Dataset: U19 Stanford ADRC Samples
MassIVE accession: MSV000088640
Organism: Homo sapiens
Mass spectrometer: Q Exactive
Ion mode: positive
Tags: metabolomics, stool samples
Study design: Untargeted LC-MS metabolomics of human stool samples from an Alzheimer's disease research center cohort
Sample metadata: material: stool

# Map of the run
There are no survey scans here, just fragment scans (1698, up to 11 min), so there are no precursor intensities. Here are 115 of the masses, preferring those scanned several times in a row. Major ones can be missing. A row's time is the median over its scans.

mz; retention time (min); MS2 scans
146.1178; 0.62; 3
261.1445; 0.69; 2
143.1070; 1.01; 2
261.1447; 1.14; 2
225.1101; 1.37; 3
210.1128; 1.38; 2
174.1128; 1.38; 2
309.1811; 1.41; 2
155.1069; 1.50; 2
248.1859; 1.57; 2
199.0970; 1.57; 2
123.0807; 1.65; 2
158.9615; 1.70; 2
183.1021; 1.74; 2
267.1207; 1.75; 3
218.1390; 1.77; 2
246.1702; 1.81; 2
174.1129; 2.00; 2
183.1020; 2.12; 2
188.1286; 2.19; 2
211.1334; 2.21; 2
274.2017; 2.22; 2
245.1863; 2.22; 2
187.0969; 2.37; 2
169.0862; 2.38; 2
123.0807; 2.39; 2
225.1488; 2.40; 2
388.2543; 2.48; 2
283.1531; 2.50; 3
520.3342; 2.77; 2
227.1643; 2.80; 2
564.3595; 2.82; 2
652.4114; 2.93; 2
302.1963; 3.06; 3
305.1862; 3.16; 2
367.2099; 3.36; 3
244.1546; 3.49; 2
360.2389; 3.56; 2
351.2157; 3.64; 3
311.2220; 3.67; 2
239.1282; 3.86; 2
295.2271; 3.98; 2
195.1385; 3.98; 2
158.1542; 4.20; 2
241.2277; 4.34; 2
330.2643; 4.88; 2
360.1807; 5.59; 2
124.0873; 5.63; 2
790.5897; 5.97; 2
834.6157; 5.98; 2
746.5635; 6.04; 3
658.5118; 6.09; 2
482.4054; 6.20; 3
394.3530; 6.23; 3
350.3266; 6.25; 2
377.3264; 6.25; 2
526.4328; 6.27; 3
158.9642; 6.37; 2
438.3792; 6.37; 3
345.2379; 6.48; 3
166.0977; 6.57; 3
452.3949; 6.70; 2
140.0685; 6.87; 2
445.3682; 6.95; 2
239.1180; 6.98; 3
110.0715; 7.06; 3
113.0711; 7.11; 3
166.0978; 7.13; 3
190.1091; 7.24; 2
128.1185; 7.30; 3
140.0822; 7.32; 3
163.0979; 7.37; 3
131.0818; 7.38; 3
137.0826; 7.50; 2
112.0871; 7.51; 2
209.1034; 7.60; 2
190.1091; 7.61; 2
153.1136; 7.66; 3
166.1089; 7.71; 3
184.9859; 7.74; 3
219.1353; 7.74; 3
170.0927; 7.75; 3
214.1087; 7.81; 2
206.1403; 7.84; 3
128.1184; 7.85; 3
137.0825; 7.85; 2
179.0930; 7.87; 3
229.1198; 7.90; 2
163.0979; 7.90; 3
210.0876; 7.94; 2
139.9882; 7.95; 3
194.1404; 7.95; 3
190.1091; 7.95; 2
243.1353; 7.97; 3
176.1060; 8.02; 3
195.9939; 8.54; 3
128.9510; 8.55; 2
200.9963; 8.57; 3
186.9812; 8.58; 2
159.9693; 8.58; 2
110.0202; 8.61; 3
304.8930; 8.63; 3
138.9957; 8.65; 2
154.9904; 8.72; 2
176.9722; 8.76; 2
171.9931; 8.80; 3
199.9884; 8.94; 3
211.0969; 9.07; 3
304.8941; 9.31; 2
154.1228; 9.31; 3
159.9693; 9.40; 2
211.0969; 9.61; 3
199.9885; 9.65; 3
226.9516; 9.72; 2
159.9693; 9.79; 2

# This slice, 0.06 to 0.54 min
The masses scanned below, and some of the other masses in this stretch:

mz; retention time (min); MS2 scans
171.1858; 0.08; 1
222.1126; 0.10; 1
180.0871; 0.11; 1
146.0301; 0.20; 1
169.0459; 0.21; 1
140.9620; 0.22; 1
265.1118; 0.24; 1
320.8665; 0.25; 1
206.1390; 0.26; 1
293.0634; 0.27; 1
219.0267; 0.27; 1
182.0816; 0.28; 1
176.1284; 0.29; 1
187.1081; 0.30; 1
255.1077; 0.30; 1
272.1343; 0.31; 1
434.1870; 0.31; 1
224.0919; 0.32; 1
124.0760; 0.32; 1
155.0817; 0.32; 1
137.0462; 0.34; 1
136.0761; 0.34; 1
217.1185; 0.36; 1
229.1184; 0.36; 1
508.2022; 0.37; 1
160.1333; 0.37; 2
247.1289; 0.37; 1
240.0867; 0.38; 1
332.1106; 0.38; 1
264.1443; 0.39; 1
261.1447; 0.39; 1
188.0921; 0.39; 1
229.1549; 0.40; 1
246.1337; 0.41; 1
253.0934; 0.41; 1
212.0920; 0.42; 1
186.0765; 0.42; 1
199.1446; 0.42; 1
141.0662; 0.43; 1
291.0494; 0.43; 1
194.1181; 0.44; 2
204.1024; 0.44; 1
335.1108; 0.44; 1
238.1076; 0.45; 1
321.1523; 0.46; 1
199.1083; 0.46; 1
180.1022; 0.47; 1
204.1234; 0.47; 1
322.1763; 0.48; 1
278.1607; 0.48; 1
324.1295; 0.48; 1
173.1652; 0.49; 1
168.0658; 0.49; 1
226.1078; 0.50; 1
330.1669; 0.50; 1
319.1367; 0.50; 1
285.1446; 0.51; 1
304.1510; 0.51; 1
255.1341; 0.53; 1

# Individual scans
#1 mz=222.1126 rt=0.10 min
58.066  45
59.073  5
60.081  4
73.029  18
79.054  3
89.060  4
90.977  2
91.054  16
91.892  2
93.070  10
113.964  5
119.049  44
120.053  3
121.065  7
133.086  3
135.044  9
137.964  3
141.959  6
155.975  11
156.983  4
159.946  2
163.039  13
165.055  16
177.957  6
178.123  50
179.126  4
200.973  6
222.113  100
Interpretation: Peaks explained: 178.123 C11H16NO+, 119.049 C8H7O+, 58.066 C3H8N+. Ion formula C12H16NO3+; adduct and structure open.

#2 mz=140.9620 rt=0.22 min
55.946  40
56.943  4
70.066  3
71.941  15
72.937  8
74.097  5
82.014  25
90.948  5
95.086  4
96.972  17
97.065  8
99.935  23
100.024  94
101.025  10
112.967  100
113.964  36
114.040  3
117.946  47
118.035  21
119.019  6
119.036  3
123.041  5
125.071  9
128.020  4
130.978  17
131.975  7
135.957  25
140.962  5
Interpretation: Probably not a sample metabolite as such: iron adduct ion, FeC2H3N3O+.

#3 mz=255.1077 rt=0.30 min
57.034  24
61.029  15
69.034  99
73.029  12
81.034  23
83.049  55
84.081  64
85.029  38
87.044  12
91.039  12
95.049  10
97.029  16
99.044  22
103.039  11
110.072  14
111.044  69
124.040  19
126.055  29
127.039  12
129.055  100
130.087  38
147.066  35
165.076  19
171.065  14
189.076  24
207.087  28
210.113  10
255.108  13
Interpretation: Fragments with one fitting formula: 147.066 C6H11O4+, 130.087 C6H12NO2+, 126.055 C6H8NO2+, 84.081 C5H10N+, 57.034 C3H5O+. Possible markers: 84.081 (lysine or pipecolate immonium).

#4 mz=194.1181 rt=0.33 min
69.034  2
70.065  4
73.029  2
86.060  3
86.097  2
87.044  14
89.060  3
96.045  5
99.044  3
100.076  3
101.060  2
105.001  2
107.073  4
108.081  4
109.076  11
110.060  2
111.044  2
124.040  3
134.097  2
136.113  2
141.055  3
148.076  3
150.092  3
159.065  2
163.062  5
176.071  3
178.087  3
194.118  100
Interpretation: Assigned ions: 96.045 C5H6NO+, 87.044 C4H7O2+, 70.065 C4H8N+. Ion formula C11H16NO2+; adduct and structure open.
Candidates for C11H16NO2 [M]+, with the chance of each:
- 5-(1-methylpyridin-1-ium-2-yl)pentanoic acid, C[n+]1ccccc1CCCCC(=O)O: 14%
- other: 86%

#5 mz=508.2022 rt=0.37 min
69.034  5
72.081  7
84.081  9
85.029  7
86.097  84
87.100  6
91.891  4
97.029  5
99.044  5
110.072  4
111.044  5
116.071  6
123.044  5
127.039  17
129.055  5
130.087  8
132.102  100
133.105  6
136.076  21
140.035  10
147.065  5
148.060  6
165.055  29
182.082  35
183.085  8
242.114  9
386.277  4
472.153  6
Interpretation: Ranked ion formulas (unconfirmed): C21H34NO13+ 0.83. Under C21H34NO13+: fragment formulas: 182.082 C9H12NO3+, 165.055 C9H9O3+, 127.039 C6H7O3+, 123.044 C7H7O2+, 99.044 C5H7O2+, 85.029 C4H5O2+.

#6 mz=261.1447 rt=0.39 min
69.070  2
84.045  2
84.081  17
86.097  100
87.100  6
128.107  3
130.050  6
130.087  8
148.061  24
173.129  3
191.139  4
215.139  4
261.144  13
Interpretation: Level 3: C11H20N2O5 | [M+H]+ | Leu-Glu or isomer | CC(C)CC(N)C(=O)NC(CCC(=O)O)C(=O)O

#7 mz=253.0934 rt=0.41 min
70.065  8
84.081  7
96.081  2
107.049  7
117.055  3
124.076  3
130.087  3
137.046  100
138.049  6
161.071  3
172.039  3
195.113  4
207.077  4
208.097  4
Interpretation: Fragment formulas: 137.046 C5H5N4O+, 107.049 C7H7O+, 84.081 C5H10N+, 70.065 C4H8N+. Likely Deoxyinosine, O=c1[nH]cnc2c1ncn2C1CC(O)C(CO)O1 or a close isomer (C10H12N4O4, [M+H]+).
Candidates for C10H12N4O4 [M+H]+, with the chance of each:
- Deoxyinosine, O=c1[nH]cnc2c1ncn2C1CC(O)C(CO)O1: 37%
- other: 63%

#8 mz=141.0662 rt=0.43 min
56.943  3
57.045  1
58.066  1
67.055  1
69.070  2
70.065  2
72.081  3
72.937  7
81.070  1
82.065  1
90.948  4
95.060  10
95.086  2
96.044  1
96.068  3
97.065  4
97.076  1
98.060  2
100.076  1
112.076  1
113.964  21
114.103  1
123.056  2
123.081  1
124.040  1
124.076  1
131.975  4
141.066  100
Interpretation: Precursor loses H2O to 123.056, CH2O2 to 95.060. Tentative composition C6H9N2O2+.

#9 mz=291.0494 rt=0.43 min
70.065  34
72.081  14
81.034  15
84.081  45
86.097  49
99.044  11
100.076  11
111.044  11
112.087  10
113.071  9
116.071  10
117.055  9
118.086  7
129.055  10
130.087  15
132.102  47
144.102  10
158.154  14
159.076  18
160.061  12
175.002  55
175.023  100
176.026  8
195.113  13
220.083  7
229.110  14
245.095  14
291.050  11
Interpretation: Comes out with scan 7, and the two masses fit one molecule, C10H12N4O4, as [M+H]+ there and [M+K]+ here. [M+K]+ of C10H12N4O4; a weak lead is Deoxyinosine, O=c1[nH]cnc2c1ncn2C1CC(O)C(CO)O1 or something close to it. This ion alone may not settle the call.

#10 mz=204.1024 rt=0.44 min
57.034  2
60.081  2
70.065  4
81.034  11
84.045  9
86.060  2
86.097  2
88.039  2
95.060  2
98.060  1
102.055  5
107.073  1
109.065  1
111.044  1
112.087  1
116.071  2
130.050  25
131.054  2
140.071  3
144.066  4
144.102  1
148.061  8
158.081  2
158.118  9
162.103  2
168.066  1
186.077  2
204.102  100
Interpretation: Tentative composition C12H14NO2+. This ion alone may not settle the call.

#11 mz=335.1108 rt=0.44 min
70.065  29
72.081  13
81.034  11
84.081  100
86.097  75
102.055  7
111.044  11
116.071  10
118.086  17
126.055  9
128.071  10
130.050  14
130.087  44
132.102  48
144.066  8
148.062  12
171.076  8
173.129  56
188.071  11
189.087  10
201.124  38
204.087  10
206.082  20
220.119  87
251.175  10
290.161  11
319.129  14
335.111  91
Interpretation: Fragments with one fitting formula: 173.129 C8H17N2O2+, 132.102 C6H14NO2+, 130.087 C6H12NO2+, 86.097 C5H12N+, 84.081 C5H10N+. Possible markers: 86.097 (leucine or isoleucine immonium), 84.081 (lysine or pipecolate immonium).

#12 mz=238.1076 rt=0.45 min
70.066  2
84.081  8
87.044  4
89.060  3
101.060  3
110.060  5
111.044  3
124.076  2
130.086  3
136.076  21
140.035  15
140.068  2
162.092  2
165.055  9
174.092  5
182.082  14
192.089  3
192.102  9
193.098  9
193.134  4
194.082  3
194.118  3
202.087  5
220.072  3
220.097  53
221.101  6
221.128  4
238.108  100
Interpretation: Precursor loses H2O to 220.097, 2 H2O to 202.087, CH2O2 to 192.102. Assigned ions: 220.097 C12H14NO3+, 136.076 C8H10NO+. Tentatively 3-(4-hydroxyphenyl)-2-(propanoylamino)propanoic acid, CCC(=O)NC(Cc1ccc(O)cc1)C(=O)O (C12H15NO4, [M+H]+).
Candidates for C12H15NO4 [M+H]+, with the chance of each:
- 3-(4-hydroxyphenyl)-2-(propanoylamino)propanoic acid, CCC(=O)NC(Cc1ccc(O)cc1)C(=O)O: 50%
- other: 50%

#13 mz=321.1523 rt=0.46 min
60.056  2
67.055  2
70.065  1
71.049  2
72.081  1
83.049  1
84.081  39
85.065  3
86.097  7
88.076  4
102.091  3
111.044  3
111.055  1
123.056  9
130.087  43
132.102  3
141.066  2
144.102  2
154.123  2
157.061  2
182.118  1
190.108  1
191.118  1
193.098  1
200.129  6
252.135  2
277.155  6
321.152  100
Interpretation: Fragments with one fitting formula: 130.087 C6H12NO2+, 123.056 C6H7N2O+, 88.076 C4H10NO+, 86.097 C5H12N+, 84.081 C5H10N+. Possible markers: 86.097 (leucine or isoleucine immonium), 84.081 (lysine or pipecolate immonium). Ranked ion formulas (unconfirmed): C10H21N6O6+ 0.10.

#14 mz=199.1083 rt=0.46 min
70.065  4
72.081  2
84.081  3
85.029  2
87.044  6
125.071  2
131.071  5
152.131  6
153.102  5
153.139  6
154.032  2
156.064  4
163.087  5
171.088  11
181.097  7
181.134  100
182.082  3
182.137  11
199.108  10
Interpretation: Tentative composition C9H15N2O3+. A better scan would help confirm this. Much of the strong signal is not assigned to this ion.

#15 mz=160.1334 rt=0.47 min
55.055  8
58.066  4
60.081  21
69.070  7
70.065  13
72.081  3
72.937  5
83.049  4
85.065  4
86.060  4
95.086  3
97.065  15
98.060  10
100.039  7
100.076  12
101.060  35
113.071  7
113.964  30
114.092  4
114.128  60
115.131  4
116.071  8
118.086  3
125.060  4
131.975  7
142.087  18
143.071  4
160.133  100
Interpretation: Fragment formulas: 114.128 C7H16N+, 101.060 C5H9O2+, 100.076 C5H10NO+, 97.065 C6H9O+, 70.065 C4H8N+, 60.081 C3H10N+. Ion formula C8H18NO2+; adduct and structure open. Class: Carboxylic acids and derivatives.

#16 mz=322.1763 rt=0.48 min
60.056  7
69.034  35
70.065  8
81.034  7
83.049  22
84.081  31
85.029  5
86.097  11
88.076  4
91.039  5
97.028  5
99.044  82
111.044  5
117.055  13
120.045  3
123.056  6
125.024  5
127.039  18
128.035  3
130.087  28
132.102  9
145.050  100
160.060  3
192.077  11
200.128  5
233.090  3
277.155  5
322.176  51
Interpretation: Tentative composition C16H24N3O4+. This spectrum alone may not be enough to confirm it.

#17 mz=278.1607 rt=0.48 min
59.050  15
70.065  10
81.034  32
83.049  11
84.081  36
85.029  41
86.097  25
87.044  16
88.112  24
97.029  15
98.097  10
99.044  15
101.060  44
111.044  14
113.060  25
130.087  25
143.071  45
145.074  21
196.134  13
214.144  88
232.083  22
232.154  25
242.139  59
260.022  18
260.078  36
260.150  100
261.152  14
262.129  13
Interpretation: Precursor loses H2O to 260.150, 2 H2O to 242.139, CH2O2 to 232.154, CH2O2 + H2O to 214.144. C12H24NO6+; most likely C12H23NO6 as [M+H]+. No structure assigned.

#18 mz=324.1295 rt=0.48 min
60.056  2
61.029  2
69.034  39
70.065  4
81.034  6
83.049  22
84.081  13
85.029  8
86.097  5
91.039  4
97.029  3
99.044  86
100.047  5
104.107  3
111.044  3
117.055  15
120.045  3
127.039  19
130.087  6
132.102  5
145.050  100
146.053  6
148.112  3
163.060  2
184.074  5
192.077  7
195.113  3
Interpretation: Fragments: 145.050 C6H9O4+, 127.039 C6H7O3+, 117.055 C5H9O3+, 99.044 C5H7O2+, 83.049 C5H7O+, 69.034 C4H5O+. C12H22NO9+; most likely C12H18O9 as [M+NH4]+. No structure assigned.

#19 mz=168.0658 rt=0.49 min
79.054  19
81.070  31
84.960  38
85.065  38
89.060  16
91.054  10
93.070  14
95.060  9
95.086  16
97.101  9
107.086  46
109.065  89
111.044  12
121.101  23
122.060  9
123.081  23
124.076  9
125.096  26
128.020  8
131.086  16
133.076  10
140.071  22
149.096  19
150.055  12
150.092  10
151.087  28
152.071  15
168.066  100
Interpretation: Precursor loses H2O to 150.055, CO to 140.071, CO2 to 124.076, CH2O2 to 122.060. Fragments: 109.065 C7H9O+, 85.065 C5H9O+. C8H10NO3+; most likely C8H9NO3 as [M+H]+. No structure assigned.

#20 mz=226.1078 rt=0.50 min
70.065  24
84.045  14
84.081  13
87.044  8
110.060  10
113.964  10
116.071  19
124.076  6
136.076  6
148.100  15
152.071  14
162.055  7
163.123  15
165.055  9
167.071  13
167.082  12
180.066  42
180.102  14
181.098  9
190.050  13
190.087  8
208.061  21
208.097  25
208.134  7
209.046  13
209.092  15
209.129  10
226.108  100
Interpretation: Precursor loses H2O to 208.097, 2 H2O to 190.087, CH2O2 to 180.102, C2H6O to 180.066. Assigned ions: 208.097 C11H14NO3+, 180.102 C10H14NO2+, 180.066 C9H10NO3+, 152.071 C8H10NO2+, 116.071 C5H10NO2+, 70.065 C4H8N+. C11H16NO4+; most likely C11H15NO4 as [M+H]+. No structure assigned.
Candidates for C11H15NO4 [M+H]+, with the chance of each:
- O=C(O)C(Cc1ccc(O)cc1)NCCO (in silico): 7%
- 2-(1-hydroxyethylamino)-3-(4-hydroxyphenyl)propanoic acid, CC(O)NC(Cc1ccc(O)cc1)C(=O)O: 4%
- other: 89%

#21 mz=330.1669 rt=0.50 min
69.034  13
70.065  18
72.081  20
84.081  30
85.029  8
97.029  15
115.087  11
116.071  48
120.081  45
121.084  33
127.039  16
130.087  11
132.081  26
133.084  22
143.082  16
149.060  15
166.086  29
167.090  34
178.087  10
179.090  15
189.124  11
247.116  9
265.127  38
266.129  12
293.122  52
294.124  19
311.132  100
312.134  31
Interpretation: Tentative composition C14H24N3O6+. A better scan would help confirm this.

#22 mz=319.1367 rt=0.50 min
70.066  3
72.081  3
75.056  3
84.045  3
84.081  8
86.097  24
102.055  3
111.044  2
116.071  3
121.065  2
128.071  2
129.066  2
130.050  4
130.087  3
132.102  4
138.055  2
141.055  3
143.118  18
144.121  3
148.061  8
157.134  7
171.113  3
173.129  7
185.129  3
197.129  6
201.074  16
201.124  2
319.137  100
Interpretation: Fragments with one fitting formula: 157.134 C8H17N2O+, 148.061 C5H10NO4+, 143.118 C7H15N2O+, 86.097 C5H12N+, 84.081 C5H10N+. Possible markers: 86.097 (leucine or isoleucine immonium), 84.081 (lysine or pipecolate immonium).

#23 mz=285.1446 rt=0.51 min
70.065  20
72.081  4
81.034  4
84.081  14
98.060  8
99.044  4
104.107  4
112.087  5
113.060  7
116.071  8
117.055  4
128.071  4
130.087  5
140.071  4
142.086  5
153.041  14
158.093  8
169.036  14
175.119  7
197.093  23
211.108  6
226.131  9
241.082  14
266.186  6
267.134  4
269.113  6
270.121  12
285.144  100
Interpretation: Precursor loses H2O to 267.134. [M+H]+ of C13H20N2O5, probably Palythene, CC=CNC1=C(OC)C(=NCC(=O)O)CC(O)(CO)C1. A better scan would help confirm this.
Candidates for C13H20N2O5 [M+H]+, with the chance of each:
- Palythene, CC=CNC1=C(OC)C(=NCC(=O)O)CC(O)(CO)C1: 88%
- other: 12%

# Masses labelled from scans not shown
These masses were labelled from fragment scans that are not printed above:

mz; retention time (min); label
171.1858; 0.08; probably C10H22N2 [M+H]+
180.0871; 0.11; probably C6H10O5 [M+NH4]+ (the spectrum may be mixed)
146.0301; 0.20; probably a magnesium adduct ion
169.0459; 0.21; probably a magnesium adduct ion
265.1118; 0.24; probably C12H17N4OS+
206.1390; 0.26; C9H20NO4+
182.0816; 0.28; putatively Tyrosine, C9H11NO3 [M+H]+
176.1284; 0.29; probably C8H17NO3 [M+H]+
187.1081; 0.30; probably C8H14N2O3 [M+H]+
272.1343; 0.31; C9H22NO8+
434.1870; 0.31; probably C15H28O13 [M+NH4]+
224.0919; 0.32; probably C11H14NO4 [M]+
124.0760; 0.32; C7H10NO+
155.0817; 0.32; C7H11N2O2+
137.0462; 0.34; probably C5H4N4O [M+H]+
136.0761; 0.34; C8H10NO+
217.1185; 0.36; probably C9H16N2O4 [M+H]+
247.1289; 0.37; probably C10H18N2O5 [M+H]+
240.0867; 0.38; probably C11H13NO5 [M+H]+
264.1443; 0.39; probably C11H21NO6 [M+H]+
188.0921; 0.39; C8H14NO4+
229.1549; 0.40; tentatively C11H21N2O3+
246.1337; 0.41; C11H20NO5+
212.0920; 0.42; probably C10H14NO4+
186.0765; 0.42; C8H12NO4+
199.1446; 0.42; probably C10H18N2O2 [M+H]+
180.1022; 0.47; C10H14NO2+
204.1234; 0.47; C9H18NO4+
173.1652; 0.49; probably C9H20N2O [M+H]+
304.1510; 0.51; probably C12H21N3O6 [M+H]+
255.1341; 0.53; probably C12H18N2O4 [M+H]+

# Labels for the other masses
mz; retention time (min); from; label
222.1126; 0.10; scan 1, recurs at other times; C12H16NO3+ (perhaps background, or a peak's tail)
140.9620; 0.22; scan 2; probably an iron adduct ion
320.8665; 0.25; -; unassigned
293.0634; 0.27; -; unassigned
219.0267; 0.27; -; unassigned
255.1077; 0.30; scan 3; unassigned
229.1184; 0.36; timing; probably [M+H-H2O]+ of the molecule that gives 247.1289 (C10H18N2O5)
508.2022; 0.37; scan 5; unassigned
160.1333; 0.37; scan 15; C8H18NO2+
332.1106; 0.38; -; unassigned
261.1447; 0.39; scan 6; tentatively Leu-Glu or an isomer, C11H20N2O5 [M+H]+
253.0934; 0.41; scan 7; likely Deoxyinosine or an isomer, C10H12N4O4 [M+H]+
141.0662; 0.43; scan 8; tentatively C6H9N2O2+
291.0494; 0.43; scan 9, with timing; probably [M+K]+ of the molecule that gives 253.0934 (likely Deoxyinosine or an isomer)
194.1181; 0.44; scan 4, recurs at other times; C11H16NO2+ (perhaps background, or a peak's tail)
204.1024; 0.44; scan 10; tentatively C12H14NO2+
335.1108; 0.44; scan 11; unassigned
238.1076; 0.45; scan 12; tentatively 3-(4-hydroxyphenyl)-2-(propanoylamino)propanoic acid, C12H15NO4 [M+H]+
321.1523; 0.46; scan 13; unassigned
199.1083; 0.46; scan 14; tentatively C9H15N2O3+ (the spectrum may be mixed)
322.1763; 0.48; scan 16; tentatively C16H24N3O4+
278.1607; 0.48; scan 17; probably C12H23NO6 [M+H]+
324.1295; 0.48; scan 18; probably C12H18O9 [M+NH4]+
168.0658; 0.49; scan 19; probably C8H9NO3 [M+H]+
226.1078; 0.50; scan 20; probably C11H15NO4 [M+H]+
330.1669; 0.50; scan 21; tentatively C14H24N3O6+
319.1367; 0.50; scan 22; unassigned
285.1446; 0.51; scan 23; likely Palythene, C13H20N2O5 [M+H]+

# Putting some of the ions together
- At 0.37 min, 2 masses probably come from one molecule, C10H18N2O5: 247.1289 [M+H]+ and 229.1184 [M+H-H2O]+.
- At 0.41 min, 2 masses probably come from one molecule, likely Deoxyinosine or an isomer (C10H12N4O4): 253.0934 [M+H]+ and 291.0494 [M+K]+.